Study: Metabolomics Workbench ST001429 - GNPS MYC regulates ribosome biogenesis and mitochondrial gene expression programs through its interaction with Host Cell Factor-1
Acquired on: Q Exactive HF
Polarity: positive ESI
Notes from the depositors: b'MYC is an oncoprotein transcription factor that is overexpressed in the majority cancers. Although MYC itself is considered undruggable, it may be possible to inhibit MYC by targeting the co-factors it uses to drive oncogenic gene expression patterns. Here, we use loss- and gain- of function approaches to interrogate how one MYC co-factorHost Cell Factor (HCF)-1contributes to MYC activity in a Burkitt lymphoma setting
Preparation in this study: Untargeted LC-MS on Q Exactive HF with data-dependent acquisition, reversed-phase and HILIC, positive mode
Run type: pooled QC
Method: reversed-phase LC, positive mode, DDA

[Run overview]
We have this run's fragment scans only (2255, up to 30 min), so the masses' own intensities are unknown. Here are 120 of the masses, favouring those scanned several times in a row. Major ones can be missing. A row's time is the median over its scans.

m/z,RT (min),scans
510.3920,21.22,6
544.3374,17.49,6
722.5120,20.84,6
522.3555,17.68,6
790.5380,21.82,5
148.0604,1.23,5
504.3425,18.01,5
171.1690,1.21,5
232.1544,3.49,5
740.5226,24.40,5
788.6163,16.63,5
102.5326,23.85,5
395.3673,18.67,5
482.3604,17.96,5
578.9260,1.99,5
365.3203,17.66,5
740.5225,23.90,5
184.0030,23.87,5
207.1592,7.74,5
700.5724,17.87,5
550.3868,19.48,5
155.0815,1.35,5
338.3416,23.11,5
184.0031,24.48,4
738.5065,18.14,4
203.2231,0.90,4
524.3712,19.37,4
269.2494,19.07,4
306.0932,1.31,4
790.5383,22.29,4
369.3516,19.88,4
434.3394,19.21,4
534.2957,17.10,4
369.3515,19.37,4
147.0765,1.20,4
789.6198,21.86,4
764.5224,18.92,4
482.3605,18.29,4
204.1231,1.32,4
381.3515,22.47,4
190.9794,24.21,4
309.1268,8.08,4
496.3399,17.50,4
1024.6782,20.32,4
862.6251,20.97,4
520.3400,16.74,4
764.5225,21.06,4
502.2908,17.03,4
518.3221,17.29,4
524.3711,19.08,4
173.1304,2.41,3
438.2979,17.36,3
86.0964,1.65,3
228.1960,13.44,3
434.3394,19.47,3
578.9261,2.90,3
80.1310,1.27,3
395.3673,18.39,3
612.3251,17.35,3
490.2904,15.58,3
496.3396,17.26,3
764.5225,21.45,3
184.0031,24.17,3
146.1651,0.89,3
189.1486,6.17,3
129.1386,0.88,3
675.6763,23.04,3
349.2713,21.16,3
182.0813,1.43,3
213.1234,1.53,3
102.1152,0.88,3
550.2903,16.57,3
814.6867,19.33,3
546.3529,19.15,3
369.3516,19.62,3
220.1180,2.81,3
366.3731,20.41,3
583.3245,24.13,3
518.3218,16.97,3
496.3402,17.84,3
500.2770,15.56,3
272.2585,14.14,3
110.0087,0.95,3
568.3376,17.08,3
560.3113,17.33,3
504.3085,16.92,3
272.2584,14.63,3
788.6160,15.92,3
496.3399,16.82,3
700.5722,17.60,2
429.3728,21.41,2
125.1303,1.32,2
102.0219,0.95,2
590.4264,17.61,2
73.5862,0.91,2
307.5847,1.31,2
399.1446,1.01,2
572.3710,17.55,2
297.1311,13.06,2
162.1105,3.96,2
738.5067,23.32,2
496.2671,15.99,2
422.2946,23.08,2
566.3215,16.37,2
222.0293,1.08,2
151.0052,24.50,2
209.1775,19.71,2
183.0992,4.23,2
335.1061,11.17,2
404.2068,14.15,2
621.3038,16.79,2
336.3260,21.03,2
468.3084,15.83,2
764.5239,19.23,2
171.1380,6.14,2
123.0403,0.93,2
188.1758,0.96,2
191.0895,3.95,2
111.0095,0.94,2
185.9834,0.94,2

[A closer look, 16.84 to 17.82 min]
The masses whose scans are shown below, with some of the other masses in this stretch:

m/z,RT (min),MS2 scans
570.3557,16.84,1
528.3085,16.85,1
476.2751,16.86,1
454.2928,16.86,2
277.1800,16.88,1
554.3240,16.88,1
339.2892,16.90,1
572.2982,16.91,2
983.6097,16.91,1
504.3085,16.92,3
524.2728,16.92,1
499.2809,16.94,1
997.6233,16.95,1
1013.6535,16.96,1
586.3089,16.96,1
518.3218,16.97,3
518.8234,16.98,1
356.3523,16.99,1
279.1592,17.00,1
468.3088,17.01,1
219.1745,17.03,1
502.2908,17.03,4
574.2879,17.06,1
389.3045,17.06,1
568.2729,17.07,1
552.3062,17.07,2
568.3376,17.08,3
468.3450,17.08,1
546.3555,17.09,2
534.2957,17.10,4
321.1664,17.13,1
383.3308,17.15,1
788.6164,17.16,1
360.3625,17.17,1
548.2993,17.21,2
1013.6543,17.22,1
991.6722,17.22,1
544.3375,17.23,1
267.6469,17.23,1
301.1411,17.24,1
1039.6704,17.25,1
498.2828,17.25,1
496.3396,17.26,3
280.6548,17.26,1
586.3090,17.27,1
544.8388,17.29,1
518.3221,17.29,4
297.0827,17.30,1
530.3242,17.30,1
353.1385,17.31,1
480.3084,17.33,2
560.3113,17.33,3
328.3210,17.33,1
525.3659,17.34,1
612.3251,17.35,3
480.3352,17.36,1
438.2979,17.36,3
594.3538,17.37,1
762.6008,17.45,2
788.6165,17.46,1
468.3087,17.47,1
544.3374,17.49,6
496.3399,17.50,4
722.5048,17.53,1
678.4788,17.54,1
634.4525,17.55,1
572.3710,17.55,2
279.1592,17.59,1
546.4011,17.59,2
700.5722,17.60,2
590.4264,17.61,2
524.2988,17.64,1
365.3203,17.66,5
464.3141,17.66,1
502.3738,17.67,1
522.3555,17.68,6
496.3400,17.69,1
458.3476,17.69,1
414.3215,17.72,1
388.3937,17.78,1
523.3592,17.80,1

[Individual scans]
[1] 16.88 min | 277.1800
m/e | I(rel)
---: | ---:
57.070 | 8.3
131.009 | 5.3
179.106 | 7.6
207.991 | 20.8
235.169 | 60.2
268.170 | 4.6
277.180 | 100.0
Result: C17H25O3+; most likely C17H24O3 as [M+H]+. No structure assigned. Estimated probability 0.79.
Peak formulas, by exact mass: 277.180 = precursor; 235.169 = C15H23O2+ (loss of C2H2O); 179.106 = C11H15O2+ (loss of C6H10O); 57.070 = C4H9+
Candidates for C17H24O3 [M+H]+, with the chance of each: (2,6-ditert-butyl-4-formylphenyl) acetate, CC(=O)Oc1c(C(C)(C)C)cc(C=O)cc1C(C)(C)C: 38%; (2,4-ditert-butyl-6-formylphenyl) acetate, CC(=O)Oc1c(C=O)cc(C(C)(C)C)cc1C(C)(C)C: 5%; (3,6-ditert-butyl-2-formylphenyl) acetate, CC(=O)Oc1c(C(C)(C)C)ccc(C(C)(C)C)c1C=O: 3%; CC(=O)OC=C1C=C(C(C)(C)C)C(=O)C(C(C)(C)C)=C1: 3%; something else: 51%

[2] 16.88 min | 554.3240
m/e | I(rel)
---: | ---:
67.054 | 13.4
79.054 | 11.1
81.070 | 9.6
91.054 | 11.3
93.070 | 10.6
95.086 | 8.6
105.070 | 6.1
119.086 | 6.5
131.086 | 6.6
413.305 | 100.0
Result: Level 3: LPE 24:6 | C29H48NO7P | [M+H]+.
Peak formulas, by exact mass: 413.305 = C27H41O3+ (loss of C2H8NO4P); 131.086 = C10H11+; 119.086 = C9H11+; 105.070 = C8H9+; 95.086 = C7H11+; 93.070 = C7H9+; 91.054 = C7H7+; 81.070 = C6H9+; 79.054 = C6H7+; 67.054 = C5H7+

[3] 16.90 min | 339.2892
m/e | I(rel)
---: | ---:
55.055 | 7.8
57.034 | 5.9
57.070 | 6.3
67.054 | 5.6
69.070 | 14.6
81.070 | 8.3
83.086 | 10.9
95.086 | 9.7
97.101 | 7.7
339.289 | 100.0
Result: Ion formula C21H39O3+; adduct and structure open. Estimated probability 1.00. Class: Glycerolipids.
Peak formulas, by exact mass: 339.289 = precursor; 97.101 = C7H13+; 95.086 = C7H11+; 83.086 = C6H11+; 81.070 = C6H9+; 69.070 = C5H9+; 67.054 = C5H7+; 57.070 = C4H9+; 57.034 = C3H5O+; 55.055 = C4H7+

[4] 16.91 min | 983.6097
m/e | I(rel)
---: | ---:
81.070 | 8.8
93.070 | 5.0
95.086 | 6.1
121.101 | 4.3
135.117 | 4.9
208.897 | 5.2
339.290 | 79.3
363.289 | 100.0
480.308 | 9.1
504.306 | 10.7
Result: Ion formula probably C48H93N2O14P2+. This ion alone may not settle the call. Estimated probability 0.57.
Peak formulas, by exact mass: 480.308 = C23H47NO7P+; 363.289 = C23H39O3+; 339.290 = C21H39O3+; 135.117 = C10H15+; 121.101 = C9H13+; 95.086 = C7H11+; 93.070 = C7H9+; 81.070 = C6H9+

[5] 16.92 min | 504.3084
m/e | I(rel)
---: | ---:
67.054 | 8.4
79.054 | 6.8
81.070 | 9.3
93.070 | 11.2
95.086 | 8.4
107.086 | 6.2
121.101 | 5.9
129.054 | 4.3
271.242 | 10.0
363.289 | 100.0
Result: Level 3: LPE 20:3 | C25H46NO7P | [M+H]+.
Peak formulas, by exact mass: 363.289 = C23H39O3+ (loss of C2H8NO4P); 271.242 = C20H31+; 129.054 = C6H9O3+; 121.101 = C9H13+; 107.086 = C8H11+; 95.086 = C7H11+; 93.070 = C7H9+; 81.070 = C6H9+; 79.054 = C6H7+; 67.054 = C5H7+

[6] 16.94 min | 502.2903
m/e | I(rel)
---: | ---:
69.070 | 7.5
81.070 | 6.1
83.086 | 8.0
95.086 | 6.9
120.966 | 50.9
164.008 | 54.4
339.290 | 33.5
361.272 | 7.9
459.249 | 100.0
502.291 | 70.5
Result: C23H46NNaO7P+; most likely C23H46NO7P as [M+Na]+. No structure assigned. Estimated probability 1.00. Class: Glycerophospholipids.
Peak formulas, by exact mass: 502.291 = precursor; 459.249 = C21H41NaO7P+ (loss of C2H5N); 361.272 = C21H38NaO3+ (loss of C2H8NO4P); 339.290 = C21H39O3+ (loss of C2H7NNaO4P); 164.008 = C2H8NNaO4P+; 95.086 = C7H11+; 83.086 = C6H11+; 81.070 = C6H9+; 69.070 = C5H9+

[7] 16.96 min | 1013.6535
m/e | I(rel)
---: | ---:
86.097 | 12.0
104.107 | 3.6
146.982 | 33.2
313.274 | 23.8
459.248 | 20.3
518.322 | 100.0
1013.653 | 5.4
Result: Ion formula C48H100N2NaO14P2+; adduct and structure open. Estimated probability 0.99.
Peak formulas, by exact mass: 1013.653 = precursor; 518.322 = C24H50NNaO7P+; 146.982 = C2H5NaO4P+; 86.097 = C5H12N+

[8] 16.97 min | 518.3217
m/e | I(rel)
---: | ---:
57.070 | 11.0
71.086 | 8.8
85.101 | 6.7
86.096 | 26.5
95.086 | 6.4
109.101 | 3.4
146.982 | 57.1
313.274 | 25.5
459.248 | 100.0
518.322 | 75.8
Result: Ion formula C24H50NNaO7P+; adduct and structure open. Estimated probability 1.00. Class: Glycerophospholipids. Possibly formed in the source.
Peak formulas, by exact mass: 518.322 = precursor; 459.248 = C21H41NaO7P+ (loss of C3H9N); 313.274 = C19H37O3+; 146.982 = C2H5NaO4P+; 95.086 = C7H11+; 86.096 = C5H12N+; 85.101 = C6H13+; 71.086 = C5H11+; 57.070 = C4H9+

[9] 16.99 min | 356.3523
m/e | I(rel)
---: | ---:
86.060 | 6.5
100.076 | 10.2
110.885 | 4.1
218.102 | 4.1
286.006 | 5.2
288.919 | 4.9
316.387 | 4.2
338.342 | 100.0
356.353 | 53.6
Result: C22H46NO2+; most likely C22H45NO2 as [M+H]+. No structure assigned. Estimated probability 0.98.
Peak formulas, by exact mass: 356.353 = precursor; 338.342 = C22H44NO+ (loss of H2O); 100.076 = C5H10NO+; 86.060 = C4H8NO+

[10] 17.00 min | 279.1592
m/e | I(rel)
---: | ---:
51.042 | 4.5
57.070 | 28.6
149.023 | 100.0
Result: C16H23O4+; most likely C16H22O4 as [M+H]+. No structure assigned. Estimated probability 0.93. Class: Benzene and substituted derivatives.
Peak formulas, by exact mass: 149.023 = C8H5O3+ (loss of C8H18O); 57.070 = C4H9+
Candidates for C16H22O4 [M+H]+, with the chance of each: Dibutyl phthalate, CCCCOC(=O)c1ccccc1C(=O)OCCCC: 44%; Diisobutyl phthalate, CC(C)COC(=O)c1ccccc1C(=O)OCC(C)C: 11%; Octyl hydrogen phthalate, CCCCCCCCOC(=O)c1ccccc1C(=O)O: 6%; Butyl isobutyl phthalate, CCCCOC(=O)c1ccccc1C(=O)OCC(C)C: 3%; something else: 36%

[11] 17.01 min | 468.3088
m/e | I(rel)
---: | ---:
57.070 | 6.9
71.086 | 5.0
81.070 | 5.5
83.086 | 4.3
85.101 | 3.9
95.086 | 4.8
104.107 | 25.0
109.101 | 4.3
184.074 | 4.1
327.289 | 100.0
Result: LPE 17:0, C22H46NO7P, [M+H]+; lysophosphatidylethanolamine by its class-specific fragments.
Peak formulas, by exact mass: 327.289 = C20H39O3+ (loss of C2H8NO4P); 109.101 = C8H13+; 95.086 = C7H11+; 83.086 = C6H11+; 81.070 = C6H9+; 71.086 = C5H11+; 57.070 = C4H9+

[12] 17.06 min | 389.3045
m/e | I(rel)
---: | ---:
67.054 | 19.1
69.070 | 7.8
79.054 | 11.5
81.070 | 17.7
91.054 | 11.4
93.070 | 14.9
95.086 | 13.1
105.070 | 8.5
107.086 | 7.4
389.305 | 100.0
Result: Ion formula C25H41O3+; adduct and structure open. Estimated probability 1.00.
Peak formulas, by exact mass: 389.305 = precursor; 107.086 = C8H11+; 105.070 = C8H9+; 95.086 = C7H11+; 93.070 = C7H9+; 91.054 = C7H7+; 81.070 = C6H9+; 79.054 = C6H7+; 69.070 = C5H9+; 67.054 = C5H7+

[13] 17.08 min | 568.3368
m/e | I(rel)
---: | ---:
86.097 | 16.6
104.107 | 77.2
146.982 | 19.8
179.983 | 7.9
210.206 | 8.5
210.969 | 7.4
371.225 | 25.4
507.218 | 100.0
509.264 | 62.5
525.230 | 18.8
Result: C28H52NNaO7P+; most likely C28H52NO7P as [M+Na]+. No structure assigned. Estimated probability 0.88. Class: Glycerophospholipids.
Peak formulas, by exact mass: 509.264 = C25H43NaO7P+ (loss of C3H9N); 179.983 = C5H4NNaO3P+; 146.982 = C2H5NaO4P+; 104.107 = C5H14NO+; 86.097 = C5H12N+

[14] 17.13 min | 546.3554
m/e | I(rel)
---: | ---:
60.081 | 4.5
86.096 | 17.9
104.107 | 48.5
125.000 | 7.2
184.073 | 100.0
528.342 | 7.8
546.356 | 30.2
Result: Comes out with scan 13, and together they fit one molecule, C28H52NO7P, as [M+Na]+ there and [M+H]+ here. Lipid: LPC 20:3 (C28H52NO7P, [M+H]+).
Peak formulas, by exact mass: 546.356 = precursor; 184.073 = C5H15NO4P+; 125.000 = C2H6O4P+; 104.107 = C5H14NO+; 86.096 = C5H12N+; 60.081 = C3H10N+

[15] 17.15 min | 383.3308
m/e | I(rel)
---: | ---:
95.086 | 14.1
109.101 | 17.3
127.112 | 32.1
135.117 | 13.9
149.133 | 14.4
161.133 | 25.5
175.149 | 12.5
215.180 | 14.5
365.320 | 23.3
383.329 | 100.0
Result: Ion formula C27H43O+; adduct and structure open. Estimated probability 1.00. Class: Steroids and steroid derivatives.
Peak formulas, by exact mass: 383.329 = precursor; 365.320 = C27H41+ (loss of H2O); 215.180 = C16H23+ (loss of C11H20O); 161.133 = C12H17+; 149.133 = C11H17+; 135.117 = C10H15+; 127.112 = C8H15O+; 109.101 = C8H13+; 95.086 = C7H11+

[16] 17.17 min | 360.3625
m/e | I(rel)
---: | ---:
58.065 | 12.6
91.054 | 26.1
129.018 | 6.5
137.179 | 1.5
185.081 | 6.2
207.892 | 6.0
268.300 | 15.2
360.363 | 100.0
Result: [M]+ of C25H46N: Cetalkonium, CCCCCCCCCCCCCCCC[N+](C)(C)Cc1ccccc1, or an isomer much like it. Estimated probability 0.94. Class: Benzene and substituted derivatives.
Peak formulas, by exact mass: 360.363 = precursor; 268.300 = C18H38N+ (loss of C7H8); 91.054 = C7H7+; 58.065 = C3H8N+

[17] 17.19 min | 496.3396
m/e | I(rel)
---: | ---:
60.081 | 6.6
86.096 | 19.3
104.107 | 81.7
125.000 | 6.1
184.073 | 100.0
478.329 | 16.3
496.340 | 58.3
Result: LPC 16:0, C24H50NO7P, [M+H]+; lysophosphatidylcholine by its class-specific fragments.
Peak formulas, by exact mass: 496.340 = precursor; 478.329 = C24H49NO6P+ (loss of H2O); 184.073 = C5H15NO4P+; 125.000 = C2H6O4P+; 104.107 = C5H14NO+; 86.096 = C5H12N+; 60.081 = C3H10N+

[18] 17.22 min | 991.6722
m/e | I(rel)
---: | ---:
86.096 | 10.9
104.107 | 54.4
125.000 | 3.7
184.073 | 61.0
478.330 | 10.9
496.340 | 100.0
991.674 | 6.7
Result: Appears at about the same time as scan 17, and together they fit one molecule, C24H50NO7P, as [M+H]+ there and [2M+H]+ here. The ion is then C48H101N2O14P2+.
Peak formulas, by exact mass: 991.674 = precursor; 496.340 = C24H51NO7P+; 478.330 = C24H49NO6P+; 184.073 = C5H15NO4P+; 104.107 = C5H14NO+; 86.096 = C5H12N+

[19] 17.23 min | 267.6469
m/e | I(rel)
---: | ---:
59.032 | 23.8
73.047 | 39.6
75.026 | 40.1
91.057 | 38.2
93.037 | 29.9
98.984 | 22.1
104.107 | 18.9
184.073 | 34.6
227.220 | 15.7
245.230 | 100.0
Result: No confident match or formula.

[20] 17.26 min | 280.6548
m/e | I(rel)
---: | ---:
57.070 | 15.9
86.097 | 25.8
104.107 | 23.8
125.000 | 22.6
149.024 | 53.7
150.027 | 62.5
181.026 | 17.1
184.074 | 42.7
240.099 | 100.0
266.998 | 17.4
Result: Low-mass fragments fit 57.070 C4H9+.

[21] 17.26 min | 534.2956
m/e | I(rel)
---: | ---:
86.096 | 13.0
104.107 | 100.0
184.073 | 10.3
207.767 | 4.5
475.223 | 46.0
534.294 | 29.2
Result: Likely the lipid LPC 16:0 (C24H50NO7P, [M+K]+). Estimated probability 0.81.
Peak formulas, by exact mass: 534.294 = precursor; 475.223 = C21H41KO7P+ (loss of C3H9N); 104.107 = C5H14NO+; 86.096 = C5H12N+

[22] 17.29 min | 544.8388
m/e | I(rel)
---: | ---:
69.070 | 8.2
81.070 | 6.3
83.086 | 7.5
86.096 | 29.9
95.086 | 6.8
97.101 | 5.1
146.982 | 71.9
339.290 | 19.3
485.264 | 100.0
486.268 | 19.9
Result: Low-mass fragments fit 97.101 C7H13+, 95.086 C7H11+, 86.096 C5H12N+, 83.086 C6H11+, 81.070 C6H9+, 69.070 C5H9+. Often a marker: 86.096 (leucine or isoleucine immonium); isomers are possible.

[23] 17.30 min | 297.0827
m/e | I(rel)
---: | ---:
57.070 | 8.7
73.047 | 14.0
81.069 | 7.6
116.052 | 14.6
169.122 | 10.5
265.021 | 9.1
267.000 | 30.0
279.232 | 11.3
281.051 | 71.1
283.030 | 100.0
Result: Reads as iron adduct ion (FeC10H25O4S+). Estimated probability 0.68.

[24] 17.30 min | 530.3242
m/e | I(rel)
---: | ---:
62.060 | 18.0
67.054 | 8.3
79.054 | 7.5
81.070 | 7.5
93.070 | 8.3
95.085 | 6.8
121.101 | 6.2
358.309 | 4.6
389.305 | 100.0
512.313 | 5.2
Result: Fragments are those of a lysophosphatidylethanolamine. Mass fits LPE 22:4, C27H48NO7P, as [M+H]+.
Peak formulas, by exact mass: 512.313 = C27H47NO6P+ (loss of H2O); 389.305 = C25H41O3+ (loss of C2H8NO4P); 121.101 = C9H13+; 95.085 = C7H11+; 93.070 = C7H9+; 81.070 = C6H9+; 79.054 = C6H7+; 67.054 = C5H7+; 62.060 = C2H8NO+

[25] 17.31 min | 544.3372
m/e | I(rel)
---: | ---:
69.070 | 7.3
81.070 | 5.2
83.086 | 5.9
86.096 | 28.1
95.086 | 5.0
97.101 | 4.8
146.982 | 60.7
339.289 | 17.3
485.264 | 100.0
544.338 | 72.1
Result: Ion formula C26H52NNaO7P+; adduct and structure open. Estimated probability 0.99. Class: Glycerophospholipids.
Peak formulas, by exact mass: 544.338 = precursor; 485.264 = C23H43NaO7P+ (loss of C3H9N); 339.289 = C21H39O3+; 146.982 = C2H5NaO4P+; 97.101 = C7H13+; 95.086 = C7H11+; 86.096 = C5H12N+; 83.086 = C6H11+; 81.070 = C6H9+; 69.070 = C5H9+

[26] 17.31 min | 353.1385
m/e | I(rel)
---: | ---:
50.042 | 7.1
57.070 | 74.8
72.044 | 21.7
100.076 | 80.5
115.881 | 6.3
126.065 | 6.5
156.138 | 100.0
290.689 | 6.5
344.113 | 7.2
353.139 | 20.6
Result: Low-mass fragments fit 156.138 C9H18NO+, 100.076 C5H10NO+, 72.044 C3H6NO+, 57.070 C4H9+.

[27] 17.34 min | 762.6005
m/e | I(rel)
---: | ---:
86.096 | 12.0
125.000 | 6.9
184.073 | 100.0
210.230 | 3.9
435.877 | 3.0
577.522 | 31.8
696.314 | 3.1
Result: [M+H]+ of PC 34:0, C42H84NO8P (rule-based lipid annotation). Only the total of carbons and double bonds is known.
Peak formulas, by exact mass: 577.522 = C40H67NO+•; 184.073 = C5H15NO4P+; 125.000 = C2H6O4P+; 86.096 = C5H12N+

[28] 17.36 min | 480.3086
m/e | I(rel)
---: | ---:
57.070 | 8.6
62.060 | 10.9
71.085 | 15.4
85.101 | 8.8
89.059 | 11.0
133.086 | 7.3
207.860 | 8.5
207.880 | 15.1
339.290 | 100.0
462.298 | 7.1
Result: LPE 18:1, C23H46NO7P, [M+H]+; lysophosphatidylethanolamine by its class-specific fragments.
Peak formulas, by exact mass: 462.298 = C23H45NO6P+ (loss of H2O); 339.290 = C21H39O3+ (loss of C2H8NO4P); 133.086 = C6H13O3+; 89.059 = C4H9O2+; 85.101 = C6H13+; 71.085 = C5H11+; 62.060 = C2H8NO+; 57.070 = C4H9+

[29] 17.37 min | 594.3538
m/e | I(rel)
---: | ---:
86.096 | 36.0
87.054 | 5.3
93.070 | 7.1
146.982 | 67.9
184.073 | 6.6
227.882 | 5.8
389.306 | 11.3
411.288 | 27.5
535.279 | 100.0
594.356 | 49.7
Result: [M+Na]+ of LPC 22:4, C30H54NO7P. Estimated probability 0.94.
Peak formulas, by exact mass: 594.356 = precursor; 535.279 = C27H45NaO7P+ (loss of C3H9N); 389.306 = C25H41O3+; 146.982 = C2H5NaO4P+; 93.070 = C7H9+; 86.096 = C5H12N+

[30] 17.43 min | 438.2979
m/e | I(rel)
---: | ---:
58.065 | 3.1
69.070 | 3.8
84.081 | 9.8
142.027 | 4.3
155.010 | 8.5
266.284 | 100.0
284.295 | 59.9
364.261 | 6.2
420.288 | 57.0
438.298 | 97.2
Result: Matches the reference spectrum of LPE O-16:1: C21H44NO6P, ion [M+H]+. Compound class: ether lysophosphatidylethanolamine.
Peak formulas, by exact mass: 438.298 = precursor; 420.288 = C21H43NO5P+ (loss of H2O); 364.261 = C18H39NO4P+ (loss of C3H6O2); 284.295 = C18H38NO+ (loss of C3H7O5P); 266.284 = C18H36N+ (loss of C3H9O6P); 155.010 = C3H8O5P+; 142.027 = C2H9NO4P+; 84.081 = C5H10N+

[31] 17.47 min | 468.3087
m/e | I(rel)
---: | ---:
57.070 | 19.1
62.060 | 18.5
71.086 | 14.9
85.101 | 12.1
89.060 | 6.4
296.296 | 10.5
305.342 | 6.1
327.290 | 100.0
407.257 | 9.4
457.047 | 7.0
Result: Level 3: LPE 17:0 | C22H46NO7P | [M+H]+.
Peak formulas, by exact mass: 327.290 = C20H39O3+ (loss of C2H8NO4P); 89.060 = C4H9O2+; 85.101 = C6H13+; 71.086 = C5H11+; 62.060 = C2H8NO+; 57.070 = C4H9+

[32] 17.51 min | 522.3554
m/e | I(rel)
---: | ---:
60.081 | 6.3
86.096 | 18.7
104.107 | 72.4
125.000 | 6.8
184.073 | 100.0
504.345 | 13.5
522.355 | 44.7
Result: [M+H]+ of LPC 18:1, C26H52NO7P (rule-based lipid annotation).
Peak formulas, by exact mass: 522.355 = precursor; 504.345 = C26H51NO6P+ (loss of H2O); 184.073 = C5H15NO4P+; 125.000 = C2H6O4P+; 104.107 = C5H14NO+; 86.096 = C5H12N+; 60.081 = C3H10N+

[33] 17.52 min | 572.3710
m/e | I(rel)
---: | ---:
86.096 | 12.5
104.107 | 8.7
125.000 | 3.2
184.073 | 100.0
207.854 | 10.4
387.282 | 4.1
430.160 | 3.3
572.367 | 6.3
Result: [M+H]+ of LPC 22:4, C30H54NO7P (rule-based lipid annotation).
Peak formulas, by exact mass: 572.367 = precursor; 184.073 = C5H15NO4P+; 104.107 = C5H14NO+; 86.096 = C5H12N+

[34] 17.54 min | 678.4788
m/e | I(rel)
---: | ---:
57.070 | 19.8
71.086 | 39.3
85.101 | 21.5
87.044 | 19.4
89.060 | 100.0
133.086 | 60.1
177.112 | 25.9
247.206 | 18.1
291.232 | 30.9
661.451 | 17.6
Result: Ion formula C35H68NO11+; adduct and structure open. Estimated probability 0.99. Class: Phenol ethers.
Peak formulas, by exact mass: 661.451 = C35H65O11+ (loss of NH3); 291.232 = C19H31O2+; 247.206 = C17H27O+; 177.112 = C8H17O4+; 133.086 = C6H13O3+; 89.060 = C4H9O2+; 87.044 = C4H7O2+; 85.101 = C6H13+; 71.086 = C5H11+; 57.070 = C4H9+

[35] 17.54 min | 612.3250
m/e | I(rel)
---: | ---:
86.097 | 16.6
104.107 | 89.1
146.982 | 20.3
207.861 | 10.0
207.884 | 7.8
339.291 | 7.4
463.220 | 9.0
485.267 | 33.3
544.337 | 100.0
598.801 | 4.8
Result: Low-mass fragments fit 104.107 C5H14NO+, 86.097 C5H12N+. Often a marker: 104.107 (choline), 86.097 (leucine or isoleucine immonium); isomers are possible.

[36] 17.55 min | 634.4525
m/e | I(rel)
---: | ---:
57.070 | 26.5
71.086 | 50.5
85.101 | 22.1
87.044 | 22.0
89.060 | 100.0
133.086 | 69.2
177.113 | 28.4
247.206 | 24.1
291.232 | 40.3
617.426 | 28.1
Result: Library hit: Nonoxynol-9; C33H60O10; [M+NH4]+; CCCCCCCCCc1ccc(OCCOCCOCCOCCOCCOCCOCCOCCOCCO)cc1.
Peak formulas, by exact mass: 617.426 = C33H61O10+ (loss of NH3); 291.232 = C19H31O2+ (piece *CCOCCOc1ccc(CCCCCCCCC)cc1); 247.206 = C17H27O+ (piece *CCOc1ccc(CCCCCCCCC)cc1); 177.113 = C8H17O4+ (piece *CCOCCOCCOCCO); 133.086 = C6H13O3+ (piece *CCOCCOCCO); 89.060 = C4H9O2+ (piece *CCOCCO); 87.044 = C4H7O2+; 85.101 = C6H13+ (piece *CCCCCC); 71.086 = C5H11+ (piece *CCCCC); 57.070 = C4H9+ (piece *CCCC)

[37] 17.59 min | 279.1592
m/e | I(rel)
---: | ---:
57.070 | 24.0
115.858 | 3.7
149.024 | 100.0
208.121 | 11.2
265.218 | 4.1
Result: C16H23O4+; most likely C16H22O4 as [M+H]+. No structure assigned. Estimated probability 0.96. Class: Benzene and substituted derivatives.
Peak formulas, by exact mass: 149.024 = C8H5O3+ (loss of C8H18O); 57.070 = C4H9+

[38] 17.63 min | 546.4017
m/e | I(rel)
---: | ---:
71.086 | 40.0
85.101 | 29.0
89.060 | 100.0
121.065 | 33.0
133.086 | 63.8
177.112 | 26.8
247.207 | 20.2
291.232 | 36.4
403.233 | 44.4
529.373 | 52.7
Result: Ion formula C29H56NO8+; adduct and structure open. Estimated probability 1.00. Class: Benzene and substituted derivatives.
Peak formulas, by exact mass: 529.373 = C29H53O8+ (loss of NH3); 403.233 = C20H35O8+ (loss of C9H21N); 291.232 = C19H31O2+; 121.065 = C8H9O+; 85.101 = C6H13+; 71.086 = C5H11+

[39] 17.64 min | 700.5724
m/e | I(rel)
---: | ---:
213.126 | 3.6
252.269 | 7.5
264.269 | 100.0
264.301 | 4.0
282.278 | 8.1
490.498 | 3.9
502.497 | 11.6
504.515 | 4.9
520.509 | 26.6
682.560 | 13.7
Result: Lipid: HexCer 18:1;O2/16:0 (C40H77NO8, [M+H]+). Double-bond positions are not determined.
Peak formulas, by exact mass: 682.560 = C40H76NO7+ (loss of H2O); 520.509 = C34H66NO2+ (loss of C6H12O6); 504.515 = C34H66NO+ (loss of C6H12O7); 502.497 = C34H64NO+ (loss of C6H14O7); 264.269 = C18H34N+; 252.269 = C17H34N+

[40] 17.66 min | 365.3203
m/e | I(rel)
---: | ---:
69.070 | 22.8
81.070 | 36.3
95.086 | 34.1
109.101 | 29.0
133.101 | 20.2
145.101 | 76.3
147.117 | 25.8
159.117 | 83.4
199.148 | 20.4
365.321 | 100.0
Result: Ion formula C27H41+; adduct and structure open. Estimated probability 0.99. Class: Steroids and steroid derivatives.
Peak formulas, by exact mass: 365.321 = precursor; 199.148 = C15H19+ (loss of C12H22); 159.117 = C12H15+; 147.117 = C11H15+; 145.101 = C11H13+; 133.101 = C10H13+; 109.101 = C8H13+; 95.086 = C7H11+; 81.070 = C6H9+; 69.070 = C5H9+

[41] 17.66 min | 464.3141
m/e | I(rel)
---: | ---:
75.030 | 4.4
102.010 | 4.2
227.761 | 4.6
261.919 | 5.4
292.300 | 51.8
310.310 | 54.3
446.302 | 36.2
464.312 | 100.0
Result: [M+H]+ of LPE O-18:2, C23H46NO6P. Estimated probability 0.93.
Peak formulas, by exact mass: 464.312 = precursor; 446.302 = C23H45NO5P+ (loss of H2O); 310.310 = C20H40NO+ (loss of C3H7O5P); 292.300 = C20H38N+ (loss of C3H9O6P)

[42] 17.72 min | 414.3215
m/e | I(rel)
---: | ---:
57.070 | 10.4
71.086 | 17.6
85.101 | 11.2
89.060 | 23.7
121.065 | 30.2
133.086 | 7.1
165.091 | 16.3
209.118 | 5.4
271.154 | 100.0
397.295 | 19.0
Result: Ion formula C23H44NO5+; adduct and structure open. Estimated probability 1.00.
Peak formulas, by exact mass: 397.295 = C23H41O5+ (loss of NH3); 271.154 = C14H23O5+ (loss of C9H21N); 209.118 = C12H17O3+; 165.091 = C10H13O2+; 121.065 = C8H9O+; 85.101 = C6H13+; 71.086 = C5H11+; 57.070 = C4H9+

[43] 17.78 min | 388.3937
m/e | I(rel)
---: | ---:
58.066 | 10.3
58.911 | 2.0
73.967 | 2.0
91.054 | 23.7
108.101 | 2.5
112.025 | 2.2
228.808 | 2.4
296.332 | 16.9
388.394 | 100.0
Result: [M]+ of C27H50N: N-Benzyldimethylstearyl ammonium, CCCCCCCCCCCCCCCCCC[N+](C)(C)Cc1ccccc1, or an isomer much like it. Estimated probability 0.95. Class: Benzene and substituted derivatives.
Peak formulas, by exact mass: 388.394 = precursor; 296.332 = C20H42N+ (loss of C7H8); 91.054 = C7H7+; 58.066 = C3H8N+

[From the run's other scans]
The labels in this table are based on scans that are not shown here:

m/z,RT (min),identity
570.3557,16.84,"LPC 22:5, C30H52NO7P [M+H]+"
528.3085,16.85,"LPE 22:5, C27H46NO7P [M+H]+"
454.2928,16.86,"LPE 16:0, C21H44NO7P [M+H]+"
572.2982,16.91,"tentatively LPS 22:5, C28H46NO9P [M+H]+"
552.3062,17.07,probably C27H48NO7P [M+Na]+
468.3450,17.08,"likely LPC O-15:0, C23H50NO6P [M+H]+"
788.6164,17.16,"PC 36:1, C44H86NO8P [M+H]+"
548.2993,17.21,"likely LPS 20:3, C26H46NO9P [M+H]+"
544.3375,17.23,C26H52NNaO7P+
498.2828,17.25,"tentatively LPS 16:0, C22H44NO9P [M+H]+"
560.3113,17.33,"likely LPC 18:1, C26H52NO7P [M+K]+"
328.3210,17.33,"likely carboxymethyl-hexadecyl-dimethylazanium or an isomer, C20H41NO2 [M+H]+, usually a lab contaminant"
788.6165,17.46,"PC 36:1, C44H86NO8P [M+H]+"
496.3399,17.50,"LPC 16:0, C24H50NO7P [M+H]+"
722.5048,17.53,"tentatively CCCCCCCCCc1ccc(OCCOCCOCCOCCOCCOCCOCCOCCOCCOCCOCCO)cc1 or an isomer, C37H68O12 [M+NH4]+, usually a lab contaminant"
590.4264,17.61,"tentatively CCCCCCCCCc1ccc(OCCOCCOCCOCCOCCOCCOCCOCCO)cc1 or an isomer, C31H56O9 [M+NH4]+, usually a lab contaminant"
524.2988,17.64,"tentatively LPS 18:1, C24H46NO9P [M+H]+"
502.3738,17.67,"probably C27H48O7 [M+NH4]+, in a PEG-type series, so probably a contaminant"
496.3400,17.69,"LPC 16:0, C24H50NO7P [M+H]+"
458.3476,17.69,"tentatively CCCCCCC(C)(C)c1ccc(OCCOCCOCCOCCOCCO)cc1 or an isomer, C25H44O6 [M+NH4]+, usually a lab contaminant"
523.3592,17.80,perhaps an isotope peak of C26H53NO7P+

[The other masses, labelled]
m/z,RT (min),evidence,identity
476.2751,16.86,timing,probably [M+Na]+ of the molecule that gives 454.2928 (LPE 16:0)
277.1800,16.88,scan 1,probably C17H24O3 [M+H]+
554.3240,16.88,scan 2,"LPE 24:6, C29H48NO7P [M+H]+"
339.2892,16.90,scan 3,C21H39O3+
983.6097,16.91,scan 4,tentatively C48H93N2O14P2+
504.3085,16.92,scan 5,"LPE 20:3, C25H46NO7P [M+H]+"
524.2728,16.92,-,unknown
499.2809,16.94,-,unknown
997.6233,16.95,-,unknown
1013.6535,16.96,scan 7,C48H100N2NaO14P2+
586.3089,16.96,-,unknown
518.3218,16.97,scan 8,C24H50NNaO7P+
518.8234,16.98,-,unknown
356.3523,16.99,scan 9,probably C22H45NO2 [M+H]+
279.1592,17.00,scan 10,probably C16H22O4 [M+H]+
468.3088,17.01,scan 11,"LPE 17:0, C22H46NO7P [M+H]+"
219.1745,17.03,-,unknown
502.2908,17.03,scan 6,probably C23H46NO7P [M+Na]+
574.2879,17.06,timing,probably [M+2Na-H]+ of the molecule that gives 552.3062 (C27H48NO7P)
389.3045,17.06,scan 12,C25H41O3+
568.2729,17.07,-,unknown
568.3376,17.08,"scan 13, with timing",probably [M+Na]+ of the molecule that gives 546.3555 (LPC 20:3)
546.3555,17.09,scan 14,"LPC 20:3, C28H52NO7P [M+H]+"
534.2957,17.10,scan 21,"likely LPC 16:0, C24H50NO7P [M+K]+"
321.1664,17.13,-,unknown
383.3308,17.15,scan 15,C27H43O+
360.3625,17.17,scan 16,"Cetalkonium or an isomer, C25H46N [M]+, usually a lab contaminant"
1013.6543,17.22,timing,probably [2M+Na]+ of the molecule that gives 496.3396 (LPC 16:0)
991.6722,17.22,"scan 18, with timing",probably [2M+H]+ of the molecule that gives 496.3396 (LPC 16:0)
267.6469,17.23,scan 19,unknown
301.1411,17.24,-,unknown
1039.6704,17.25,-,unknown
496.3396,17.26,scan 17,"LPC 16:0, C24H50NO7P [M+H]+"
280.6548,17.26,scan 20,unknown
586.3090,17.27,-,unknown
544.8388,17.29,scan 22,unknown
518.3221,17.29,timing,probably [M+Na]+ of the molecule that gives 496.3396 (LPC 16:0)
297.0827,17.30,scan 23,probably an iron adduct ion
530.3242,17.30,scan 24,"LPE 22:4, C27H48NO7P [M+H]+"
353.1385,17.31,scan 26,unknown
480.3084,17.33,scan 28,"LPE 18:1, C23H46NO7P [M+H]+"
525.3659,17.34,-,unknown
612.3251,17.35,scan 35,unknown
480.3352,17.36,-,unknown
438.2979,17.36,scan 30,"putatively LPE O-16:1, C21H44NO6P [M+H]+"
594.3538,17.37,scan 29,"LPC 22:4, C30H54NO7P [M+Na]+"
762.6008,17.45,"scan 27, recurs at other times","PC 34:0, C42H84NO8P [M+H]+ (perhaps background, or a peak's tail)"
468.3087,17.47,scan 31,"LPE 17:0, C22H46NO7P [M+H]+"
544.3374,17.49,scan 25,C26H52NNaO7P+
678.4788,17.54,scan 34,"C35H68NO11+, in a PEG-type series, so probably a contaminant"
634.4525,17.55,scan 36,"putatively Nonoxynol-9, C33H60O10 [M+NH4]+, usually a lab contaminant"
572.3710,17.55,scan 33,"LPC 22:4, C30H54NO7P [M+H]+"
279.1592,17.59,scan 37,probably C16H22O4 [M+H]+
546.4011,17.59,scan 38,"C29H56NO8+, in a PEG-type series, so probably a contaminant"
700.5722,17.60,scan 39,"HexCer 18:1;O2/16:0, C40H77NO8 [M+H]+"
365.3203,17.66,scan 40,C27H41+
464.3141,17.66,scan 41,"LPE O-18:2, C23H46NO6P [M+H]+"
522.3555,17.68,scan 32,"LPC 18:1, C26H52NO7P [M+H]+"
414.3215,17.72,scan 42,"C23H44NO5+, in a PEG-type series, so probably a contaminant"
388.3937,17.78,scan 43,"N-Benzyldimethylstearyl ammonium or an isomer, C27H50N [M]+, usually a lab contaminant"

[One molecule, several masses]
- At 16.86 min, 2 masses probably come from one molecule, LPE 16:0 (C21H44NO7P): 454.2928 [M+H]+ and 476.2751 [M+Na]+.
- At 17.07 min, 2 masses probably come from one molecule, C27H48NO7P: 552.3062 [M+Na]+ and 574.2879 [M+2Na-H]+.
- At 17.09 min, 2 masses probably come from one molecule, LPC 20:3 (C28H52NO7P): 546.3555 [M+H]+ and 568.3376 [M+Na]+.
- At 17.26 min, 4 masses probably come from one molecule, LPC 16:0 (C24H50NO7P): 496.3396 [M+H]+, 518.3221 [M+Na]+, 991.6722 [2M+H]+ and 1013.6543 [2M+Na]+.